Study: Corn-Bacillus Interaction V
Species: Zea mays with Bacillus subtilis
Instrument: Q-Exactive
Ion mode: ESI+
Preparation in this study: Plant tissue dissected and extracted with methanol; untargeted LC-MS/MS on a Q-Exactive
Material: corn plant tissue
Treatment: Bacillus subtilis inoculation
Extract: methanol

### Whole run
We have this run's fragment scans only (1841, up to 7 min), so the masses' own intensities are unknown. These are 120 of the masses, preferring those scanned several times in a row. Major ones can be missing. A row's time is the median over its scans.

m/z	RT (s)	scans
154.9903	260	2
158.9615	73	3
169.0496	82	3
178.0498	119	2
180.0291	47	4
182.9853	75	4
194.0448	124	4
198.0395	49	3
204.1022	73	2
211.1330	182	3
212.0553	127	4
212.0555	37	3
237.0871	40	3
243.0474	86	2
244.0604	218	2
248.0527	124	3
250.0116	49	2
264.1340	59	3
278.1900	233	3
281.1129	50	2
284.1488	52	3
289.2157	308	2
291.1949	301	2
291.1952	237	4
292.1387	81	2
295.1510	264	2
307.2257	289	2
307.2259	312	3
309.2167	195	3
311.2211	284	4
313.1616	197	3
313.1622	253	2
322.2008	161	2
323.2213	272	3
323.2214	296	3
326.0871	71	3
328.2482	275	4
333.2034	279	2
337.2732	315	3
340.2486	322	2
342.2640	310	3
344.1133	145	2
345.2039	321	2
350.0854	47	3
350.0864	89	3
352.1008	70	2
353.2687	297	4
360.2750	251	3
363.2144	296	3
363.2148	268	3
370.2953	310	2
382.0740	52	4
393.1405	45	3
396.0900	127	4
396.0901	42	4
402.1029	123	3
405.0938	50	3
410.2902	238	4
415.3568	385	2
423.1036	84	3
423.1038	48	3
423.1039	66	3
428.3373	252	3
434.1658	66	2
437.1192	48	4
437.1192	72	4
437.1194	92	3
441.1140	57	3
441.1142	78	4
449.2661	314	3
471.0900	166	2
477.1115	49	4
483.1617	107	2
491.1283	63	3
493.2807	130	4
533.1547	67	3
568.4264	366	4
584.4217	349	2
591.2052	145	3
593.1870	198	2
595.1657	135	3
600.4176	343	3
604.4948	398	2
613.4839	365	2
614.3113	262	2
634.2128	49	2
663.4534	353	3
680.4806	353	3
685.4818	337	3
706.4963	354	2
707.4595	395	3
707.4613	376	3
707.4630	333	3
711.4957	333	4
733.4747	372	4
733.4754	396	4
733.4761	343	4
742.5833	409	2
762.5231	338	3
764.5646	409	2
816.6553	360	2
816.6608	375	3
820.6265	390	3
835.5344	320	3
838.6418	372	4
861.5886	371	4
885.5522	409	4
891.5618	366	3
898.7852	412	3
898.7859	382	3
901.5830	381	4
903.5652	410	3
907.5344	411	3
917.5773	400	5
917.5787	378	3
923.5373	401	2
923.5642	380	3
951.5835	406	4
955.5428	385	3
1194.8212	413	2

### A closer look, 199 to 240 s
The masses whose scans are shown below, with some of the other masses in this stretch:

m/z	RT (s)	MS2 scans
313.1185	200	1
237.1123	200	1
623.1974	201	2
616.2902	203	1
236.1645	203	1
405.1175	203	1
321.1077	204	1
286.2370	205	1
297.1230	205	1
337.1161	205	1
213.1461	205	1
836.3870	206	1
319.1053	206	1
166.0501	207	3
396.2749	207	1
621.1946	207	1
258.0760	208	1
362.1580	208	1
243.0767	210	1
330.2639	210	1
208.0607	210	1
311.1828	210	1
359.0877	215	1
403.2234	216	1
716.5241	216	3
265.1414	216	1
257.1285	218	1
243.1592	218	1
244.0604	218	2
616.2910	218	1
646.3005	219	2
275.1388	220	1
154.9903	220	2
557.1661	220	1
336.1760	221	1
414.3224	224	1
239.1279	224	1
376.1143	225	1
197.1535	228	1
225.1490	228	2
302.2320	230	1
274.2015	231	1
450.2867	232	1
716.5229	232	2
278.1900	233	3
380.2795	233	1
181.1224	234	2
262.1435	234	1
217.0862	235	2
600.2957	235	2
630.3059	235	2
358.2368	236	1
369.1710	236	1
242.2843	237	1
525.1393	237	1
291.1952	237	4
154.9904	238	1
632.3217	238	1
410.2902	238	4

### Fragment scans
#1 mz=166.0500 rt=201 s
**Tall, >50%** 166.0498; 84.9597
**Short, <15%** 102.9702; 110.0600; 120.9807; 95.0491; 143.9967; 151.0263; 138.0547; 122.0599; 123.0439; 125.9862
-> Best ion formula, uncertain: C8H8NO3+. May be an in-source fragment.

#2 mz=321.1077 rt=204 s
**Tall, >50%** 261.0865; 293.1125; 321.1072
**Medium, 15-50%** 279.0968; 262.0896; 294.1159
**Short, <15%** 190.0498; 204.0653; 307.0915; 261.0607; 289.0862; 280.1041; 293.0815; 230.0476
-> Ion C15H17N2O6+, likely [M+H]+ of C15H16N2O6; structure open. (p = 0.74).
Peaks: 190.0498: C10H8NO3+; 204.0653: C11H10NO3+; 261.0865: C13H13N2O4+ loss of C2H4O2; 279.0968: C13H15N2O5+ loss of C2H2O; 293.1125: C14H17N2O5+ loss of CO; 307.0915: C14H15N2O6+ loss of CH2; 321.1072: C15H17N2O6+ (precursor)

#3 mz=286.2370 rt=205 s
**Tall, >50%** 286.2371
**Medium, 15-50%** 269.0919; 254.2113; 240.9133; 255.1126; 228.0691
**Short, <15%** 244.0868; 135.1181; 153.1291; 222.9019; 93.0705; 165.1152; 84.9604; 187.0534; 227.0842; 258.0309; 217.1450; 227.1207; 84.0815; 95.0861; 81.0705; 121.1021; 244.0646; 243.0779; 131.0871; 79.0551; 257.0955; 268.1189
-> Best ion formula, uncertain: C16H32NO3+. May be an in-source fragment.

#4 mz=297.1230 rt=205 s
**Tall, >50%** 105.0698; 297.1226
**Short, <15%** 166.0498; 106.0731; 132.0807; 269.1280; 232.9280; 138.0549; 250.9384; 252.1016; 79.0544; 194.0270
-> Best ion formula, uncertain: C17H17N2O3+. (p = 0.83).
Peaks: 105.0698: C8H9+; 132.0807: C9H10N+; 166.0498: C8H8NO3+; 269.1280: C16H17N2O2+ loss of CO; 297.1226: C17H17N2O3+ (precursor)
Candidates, with the chance of each: 5% CCc1cc(=O)oc2nc(CCc3ccccc3)[nH]c(=O)c12 as [M+H]+; 4% COc1cc2c(cc1O)N=CC1CC3C=CC=CC3N1C2=O as [M+H]+; 4% O=C(O)C1=CC(=CC=NCCc2ccccc2)CC(C(=O)O)N1 as [M+H-H2O]+; 87% other

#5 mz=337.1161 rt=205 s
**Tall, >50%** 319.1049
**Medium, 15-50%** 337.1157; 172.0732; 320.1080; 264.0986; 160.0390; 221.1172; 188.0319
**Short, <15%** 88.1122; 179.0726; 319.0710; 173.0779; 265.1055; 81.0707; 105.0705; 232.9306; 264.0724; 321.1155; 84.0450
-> Ion C17H18N2NaO4+, likely [M+Na]+ of C17H18N2O4; structure open. (p = 0.77).
Peaks: 160.0390: C9H6NO2+; 172.0732: C9H11NNaO+; 188.0319: C8H7NNaO3+; 221.1172: C13H17O3+; 264.0986: C15H15NNaO2+ loss of C2H3NO2; 319.1049: C17H16N2NaO3+ loss of H2O; 337.1157: C17H18N2NaO4+ (precursor)

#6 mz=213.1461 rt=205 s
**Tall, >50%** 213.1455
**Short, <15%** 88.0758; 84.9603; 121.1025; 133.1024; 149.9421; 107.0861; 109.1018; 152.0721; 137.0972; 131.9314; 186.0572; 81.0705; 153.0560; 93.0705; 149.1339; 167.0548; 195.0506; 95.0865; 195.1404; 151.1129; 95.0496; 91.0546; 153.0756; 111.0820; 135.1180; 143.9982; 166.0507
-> No confident match or formula.

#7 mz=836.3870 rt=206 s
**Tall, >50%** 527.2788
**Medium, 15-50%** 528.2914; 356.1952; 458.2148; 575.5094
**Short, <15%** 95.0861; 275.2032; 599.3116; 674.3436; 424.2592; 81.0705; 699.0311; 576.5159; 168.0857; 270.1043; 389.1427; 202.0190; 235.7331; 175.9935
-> Small ions: 95.0861 C7H11+, 81.0705 C6H9+.

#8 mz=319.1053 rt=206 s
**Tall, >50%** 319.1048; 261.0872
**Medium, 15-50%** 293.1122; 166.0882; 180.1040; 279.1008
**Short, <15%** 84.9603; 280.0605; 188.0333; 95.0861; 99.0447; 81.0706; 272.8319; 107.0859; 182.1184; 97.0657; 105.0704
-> Best ion formula, uncertain: C17H16N2NaO3+. Another ion of the same compound would help confirm this.

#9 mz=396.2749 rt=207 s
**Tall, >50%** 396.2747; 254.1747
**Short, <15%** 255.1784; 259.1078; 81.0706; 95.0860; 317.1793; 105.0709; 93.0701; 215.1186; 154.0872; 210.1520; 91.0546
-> Best ion formula, uncertain: C22H38NO5+. A better scan would help confirm this. (p = 0.73).
Peaks: 81.0706: C6H9+; 254.1747: C14H24NO3+; 396.2747: C22H38NO5+ (precursor)

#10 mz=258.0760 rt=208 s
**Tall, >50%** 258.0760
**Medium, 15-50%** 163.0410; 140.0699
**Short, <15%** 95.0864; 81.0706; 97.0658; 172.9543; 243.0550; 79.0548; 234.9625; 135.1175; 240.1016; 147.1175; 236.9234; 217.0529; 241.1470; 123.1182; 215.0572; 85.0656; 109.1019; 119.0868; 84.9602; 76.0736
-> Small ions: 81.0706 C6H9+, 79.0548 C6H7+.

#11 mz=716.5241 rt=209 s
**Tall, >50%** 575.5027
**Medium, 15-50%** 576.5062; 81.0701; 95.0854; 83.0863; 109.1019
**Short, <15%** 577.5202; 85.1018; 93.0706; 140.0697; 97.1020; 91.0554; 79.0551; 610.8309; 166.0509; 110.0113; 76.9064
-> PE 34:2, C39H74NO8P, [M+H]+; phosphatidylethanolamine by its class-specific fragments.
Peaks: 79.0551: C6H7+; 81.0701: C6H9+; 83.0863: C6H11+; 85.1018: C6H13+; 93.0706: C7H9+; 95.0854: C7H11+; 97.1020: C7H13+; 109.1019: C8H13+; 140.0697: C7H10NO2+; 575.5027: C37H67O4+; 577.5202: C37H69O4+

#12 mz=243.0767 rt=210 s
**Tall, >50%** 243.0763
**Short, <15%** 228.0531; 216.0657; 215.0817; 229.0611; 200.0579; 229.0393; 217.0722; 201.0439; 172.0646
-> Best ion formula, uncertain: C13H11N2O3+. (p = 0.58).
Peaks: 200.0579: C11H8N2O2+•; 215.0817: C12H11N2O2+ loss of CO; 216.0657: C12H10NO3+ loss of HCN; 228.0531: C12H8N2O3+•; 229.0611: C12H9N2O3+ loss of CH2; 243.0763: C13H11N2O3+ (precursor)

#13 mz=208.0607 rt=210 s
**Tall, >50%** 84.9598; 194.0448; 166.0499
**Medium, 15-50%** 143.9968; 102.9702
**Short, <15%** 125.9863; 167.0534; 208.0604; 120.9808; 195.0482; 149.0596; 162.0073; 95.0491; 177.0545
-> Probably not a sample metabolite as such: calcium adduct ion, CaC4H14N3O4+. (p = 0.65)

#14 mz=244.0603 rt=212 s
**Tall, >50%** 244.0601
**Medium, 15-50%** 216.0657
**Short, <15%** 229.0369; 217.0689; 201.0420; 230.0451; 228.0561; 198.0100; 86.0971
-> Ion C13H10NO4+, likely [M+H]+ of C13H9NO4; structure open. (p = 0.75).
Peaks: 201.0420: C11H7NO3+•; 216.0657: C12H10NO3+ loss of CO; 229.0369: C12H7NO4+•; 230.0451: C12H8NO4+ loss of CH2; 244.0601: C13H10NO4+ (precursor)

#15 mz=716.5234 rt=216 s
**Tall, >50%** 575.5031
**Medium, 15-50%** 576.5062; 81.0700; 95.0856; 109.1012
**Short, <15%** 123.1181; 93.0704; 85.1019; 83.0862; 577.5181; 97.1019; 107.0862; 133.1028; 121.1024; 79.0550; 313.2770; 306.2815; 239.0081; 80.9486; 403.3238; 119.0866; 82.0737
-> PE 34:2, C39H74NO8P, [M+H]+; phosphatidylethanolamine by its class-specific fragments.
Peaks: 81.0700: C6H9+; 83.0862: C6H11+; 85.1019: C6H13+; 93.0704: C7H9+; 95.0856: C7H11+; 109.1012: C8H13+; 575.5031: C37H67O4+; 577.5181: C37H69O4+

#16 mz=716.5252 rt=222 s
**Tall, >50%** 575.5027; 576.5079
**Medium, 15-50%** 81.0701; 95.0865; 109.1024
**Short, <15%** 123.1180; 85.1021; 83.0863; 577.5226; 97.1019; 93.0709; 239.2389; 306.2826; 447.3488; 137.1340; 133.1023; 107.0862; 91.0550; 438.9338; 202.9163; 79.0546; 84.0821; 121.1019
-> PE 34:2, C39H74NO8P, [M+H]+; phosphatidylethanolamine by its class-specific fragments.
Peaks: 81.0701: C6H9+; 83.0863: C6H11+; 85.1021: C6H13+; 95.0865: C7H11+; 97.1019: C7H13+; 447.3488: C28H47O4+; 575.5027: C37H67O4+

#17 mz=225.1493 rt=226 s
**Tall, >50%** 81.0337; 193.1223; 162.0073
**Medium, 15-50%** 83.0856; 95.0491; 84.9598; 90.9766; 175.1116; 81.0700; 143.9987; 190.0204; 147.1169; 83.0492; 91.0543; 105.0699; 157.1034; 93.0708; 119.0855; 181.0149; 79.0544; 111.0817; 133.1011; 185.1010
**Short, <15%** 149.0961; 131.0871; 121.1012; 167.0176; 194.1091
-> Ion C13H21O3+, likely [M+H]+ of C13H20O3; structure open. (p = 0.97).
Peaks: 79.0544: C6H7+; 81.0337: C5H5O+; 81.0700: C6H9+; 83.0492: C5H7O+; 83.0856: C6H11+; 91.0543: C7H7+; 93.0708: C7H9+; 95.0491: C6H7O+; 105.0699: C8H9+; 119.0855: C9H11+; 121.1012: C9H13+; 133.1011: C10H13+ loss of C3H8O3; 147.1169: C11H15+ loss of C2H6O3; 149.0961: C10H13O+ loss of C3H8O2; 175.1116: C12H15O+; 193.1223: C12H17O2+ loss of CH4O
Candidates for C13H20O3 [M+H]+, with the chance of each: 35% methyl 8-(furan-2-yl)octanoate, COC(=O)CCCCCCCc1ccco1; 65% other

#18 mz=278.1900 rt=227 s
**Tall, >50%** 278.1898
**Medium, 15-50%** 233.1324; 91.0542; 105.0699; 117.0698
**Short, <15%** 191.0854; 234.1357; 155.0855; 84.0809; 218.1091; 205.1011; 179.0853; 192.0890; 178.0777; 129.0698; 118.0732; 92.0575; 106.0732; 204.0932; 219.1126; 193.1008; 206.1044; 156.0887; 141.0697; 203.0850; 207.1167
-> C20H23N, seen as [M+H]+. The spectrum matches Amitriptyline, CN(C)CCC=C1c2ccccc2CCc2ccccc21 (MSI level 2).
Peaks: 84.0809: C5H10N+; 91.0542: C7H7+ benzyl/tropylium; 105.0699: C8H9+; 117.0698: C9H9+; 129.0698: C10H9+; 141.0697: C11H9+; 155.0855: C12H11+; 179.0853: C14H11+ loss of C6H13N; 191.0854: C15H11+ loss of C5H13N; 193.1008: C15H13+ loss of C5H11N; 205.1011: C16H13+ loss of C4H11N; 207.1167: C16H15+ loss of C4H9N; 218.1091: C17H14+•; 233.1324: C18H17+ loss of C2H7N; 278.1898: C20H24N+ (precursor)

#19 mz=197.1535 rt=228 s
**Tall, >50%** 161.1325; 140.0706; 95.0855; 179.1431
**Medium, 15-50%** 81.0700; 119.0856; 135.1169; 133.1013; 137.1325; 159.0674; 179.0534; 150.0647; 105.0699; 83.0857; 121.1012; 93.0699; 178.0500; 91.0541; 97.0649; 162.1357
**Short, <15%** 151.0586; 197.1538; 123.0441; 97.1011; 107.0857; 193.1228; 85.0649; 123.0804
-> Composition C12H21O2+; not identified further. (p = 1.00).
Peaks: 81.0700: C6H9+; 83.0857: C6H11+; 85.0649: C5H9O+; 91.0541: C7H7+; 93.0699: C7H9+; 95.0855: C7H11+; 97.0649: C6H9O+; 97.1011: C7H13+; 105.0699: C8H9+; 107.0857: C8H11+ loss of C4H10O2; 119.0856: C9H11+; 121.1012: C9H13+ loss of C3H8O2; 123.0804: C8H11O+ loss of C4H10O; 133.1013: C10H13+; 135.1169: C10H15+ loss of C2H6O2; 137.1325: C10H17+ loss of C2H4O2; 161.1325: C12H17+ loss of 2 H2O; 179.1431: C12H19O+ loss of H2O; 197.1538: C12H21O2+ (precursor)

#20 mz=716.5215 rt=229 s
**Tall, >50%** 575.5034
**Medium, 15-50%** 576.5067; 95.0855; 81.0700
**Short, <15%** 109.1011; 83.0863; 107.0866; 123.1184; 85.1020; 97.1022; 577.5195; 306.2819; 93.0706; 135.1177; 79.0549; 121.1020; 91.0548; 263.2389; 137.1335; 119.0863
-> Level 3: PE 34:2 | C39H74NO8P | [M+H]+.
Peaks: 81.0700: C6H9+; 83.0863: C6H11+; 85.1020: C6H13+; 95.0855: C7H11+; 109.1011: C8H13+; 575.5034: C37H67O4+; 577.5195: C37H69O4+

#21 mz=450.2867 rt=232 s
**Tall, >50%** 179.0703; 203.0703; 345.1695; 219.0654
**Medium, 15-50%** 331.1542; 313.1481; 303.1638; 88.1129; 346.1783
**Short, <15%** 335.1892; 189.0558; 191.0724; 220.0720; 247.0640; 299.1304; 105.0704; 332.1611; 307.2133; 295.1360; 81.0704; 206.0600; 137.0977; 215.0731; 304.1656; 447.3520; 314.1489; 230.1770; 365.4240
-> Small ions: 105.0704 C8H9+, 81.0704 C6H9+.

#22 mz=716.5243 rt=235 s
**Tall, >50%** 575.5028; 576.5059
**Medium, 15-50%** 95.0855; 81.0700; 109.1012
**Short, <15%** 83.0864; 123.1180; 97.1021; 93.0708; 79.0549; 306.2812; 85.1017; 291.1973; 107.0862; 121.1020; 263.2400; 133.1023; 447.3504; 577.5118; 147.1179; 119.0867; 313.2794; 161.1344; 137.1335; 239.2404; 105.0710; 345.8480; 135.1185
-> Lipid: PE 34:2 (C39H74NO8P, [M+H]+).
Peaks: 79.0549: C6H7+; 81.0700: C6H9+; 83.0864: C6H11+; 85.1017: C6H13+; 93.0708: C7H9+; 95.0855: C7H11+; 97.1021: C7H13+; 107.0862: C8H11+; 109.1012: C8H13+; 121.1020: C9H13+; 575.5028: C37H67O4+

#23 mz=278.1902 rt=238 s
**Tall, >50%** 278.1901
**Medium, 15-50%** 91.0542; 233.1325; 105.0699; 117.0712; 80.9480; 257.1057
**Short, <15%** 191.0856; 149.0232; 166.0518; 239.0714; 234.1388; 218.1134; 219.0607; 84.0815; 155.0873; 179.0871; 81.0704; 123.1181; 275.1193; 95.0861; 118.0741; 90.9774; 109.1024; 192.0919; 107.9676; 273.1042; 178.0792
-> Composition C20H24N+; not identified further. (p = 1.00).
Peaks: 81.0704: C6H9+; 84.0815: C5H10N+; 91.0542: C7H7+; 95.0861: C7H11+; 105.0699: C8H9+; 191.0856: C15H11+ loss of C5H13N; 233.1325: C18H17+ loss of C2H7N; 278.1901: C20H24N+ (precursor)

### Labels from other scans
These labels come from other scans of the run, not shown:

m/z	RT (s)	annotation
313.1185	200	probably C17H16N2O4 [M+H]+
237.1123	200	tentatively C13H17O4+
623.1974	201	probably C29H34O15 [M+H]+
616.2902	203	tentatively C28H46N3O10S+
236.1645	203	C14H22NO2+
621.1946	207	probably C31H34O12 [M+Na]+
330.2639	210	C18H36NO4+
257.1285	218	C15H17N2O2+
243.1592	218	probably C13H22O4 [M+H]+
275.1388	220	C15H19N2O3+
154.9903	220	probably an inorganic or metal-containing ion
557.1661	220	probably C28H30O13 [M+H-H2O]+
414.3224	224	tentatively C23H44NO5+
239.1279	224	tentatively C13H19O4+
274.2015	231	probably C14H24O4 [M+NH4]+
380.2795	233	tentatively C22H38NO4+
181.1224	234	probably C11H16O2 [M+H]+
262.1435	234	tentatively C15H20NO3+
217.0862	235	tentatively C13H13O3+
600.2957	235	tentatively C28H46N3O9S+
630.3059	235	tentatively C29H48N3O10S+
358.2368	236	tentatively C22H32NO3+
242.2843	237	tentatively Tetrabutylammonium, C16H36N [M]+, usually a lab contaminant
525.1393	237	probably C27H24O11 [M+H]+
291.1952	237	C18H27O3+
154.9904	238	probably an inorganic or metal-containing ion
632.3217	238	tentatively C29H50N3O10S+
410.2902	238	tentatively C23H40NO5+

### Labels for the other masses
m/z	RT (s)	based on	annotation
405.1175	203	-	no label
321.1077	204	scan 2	probably C15H16N2O6 [M+H]+
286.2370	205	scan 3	tentatively C16H32NO3+
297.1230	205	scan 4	tentatively C17H17N2O3+
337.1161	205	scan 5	probably C17H18N2O4 [M+Na]+
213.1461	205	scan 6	no label
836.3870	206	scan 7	no label
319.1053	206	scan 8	tentatively C17H16N2NaO3+
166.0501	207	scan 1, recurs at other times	tentatively C8H8NO3+ (perhaps background, or a peak's tail)
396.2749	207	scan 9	tentatively C22H38NO5+
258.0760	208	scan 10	no label
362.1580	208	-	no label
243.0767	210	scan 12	tentatively C13H11N2O3+
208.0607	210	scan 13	probably a calcium adduct ion
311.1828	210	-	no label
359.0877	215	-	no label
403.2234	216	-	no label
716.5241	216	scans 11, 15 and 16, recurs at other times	PE 34:2, C39H74NO8P [M+H]+ (perhaps background, or a peak's tail)
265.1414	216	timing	probably [M+Na]+ of the molecule that gives 243.1592 (C13H22O4)
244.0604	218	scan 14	probably C13H9NO4 [M+H]+
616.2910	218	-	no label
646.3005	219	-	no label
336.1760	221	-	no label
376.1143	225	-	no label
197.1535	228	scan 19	C12H21O2+
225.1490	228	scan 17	probably C13H20O3 [M+H]+
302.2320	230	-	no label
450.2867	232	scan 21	no label
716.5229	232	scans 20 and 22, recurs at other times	PE 34:2, C39H74NO8P [M+H]+ (perhaps background, or a peak's tail)
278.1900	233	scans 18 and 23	putatively Amitriptyline, C20H23N [M+H]+
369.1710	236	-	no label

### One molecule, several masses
- At 218 s, 2 masses probably come from one molecule, C13H22O4: 243.1592 [M+H]+ and 265.1414 [M+Na]+.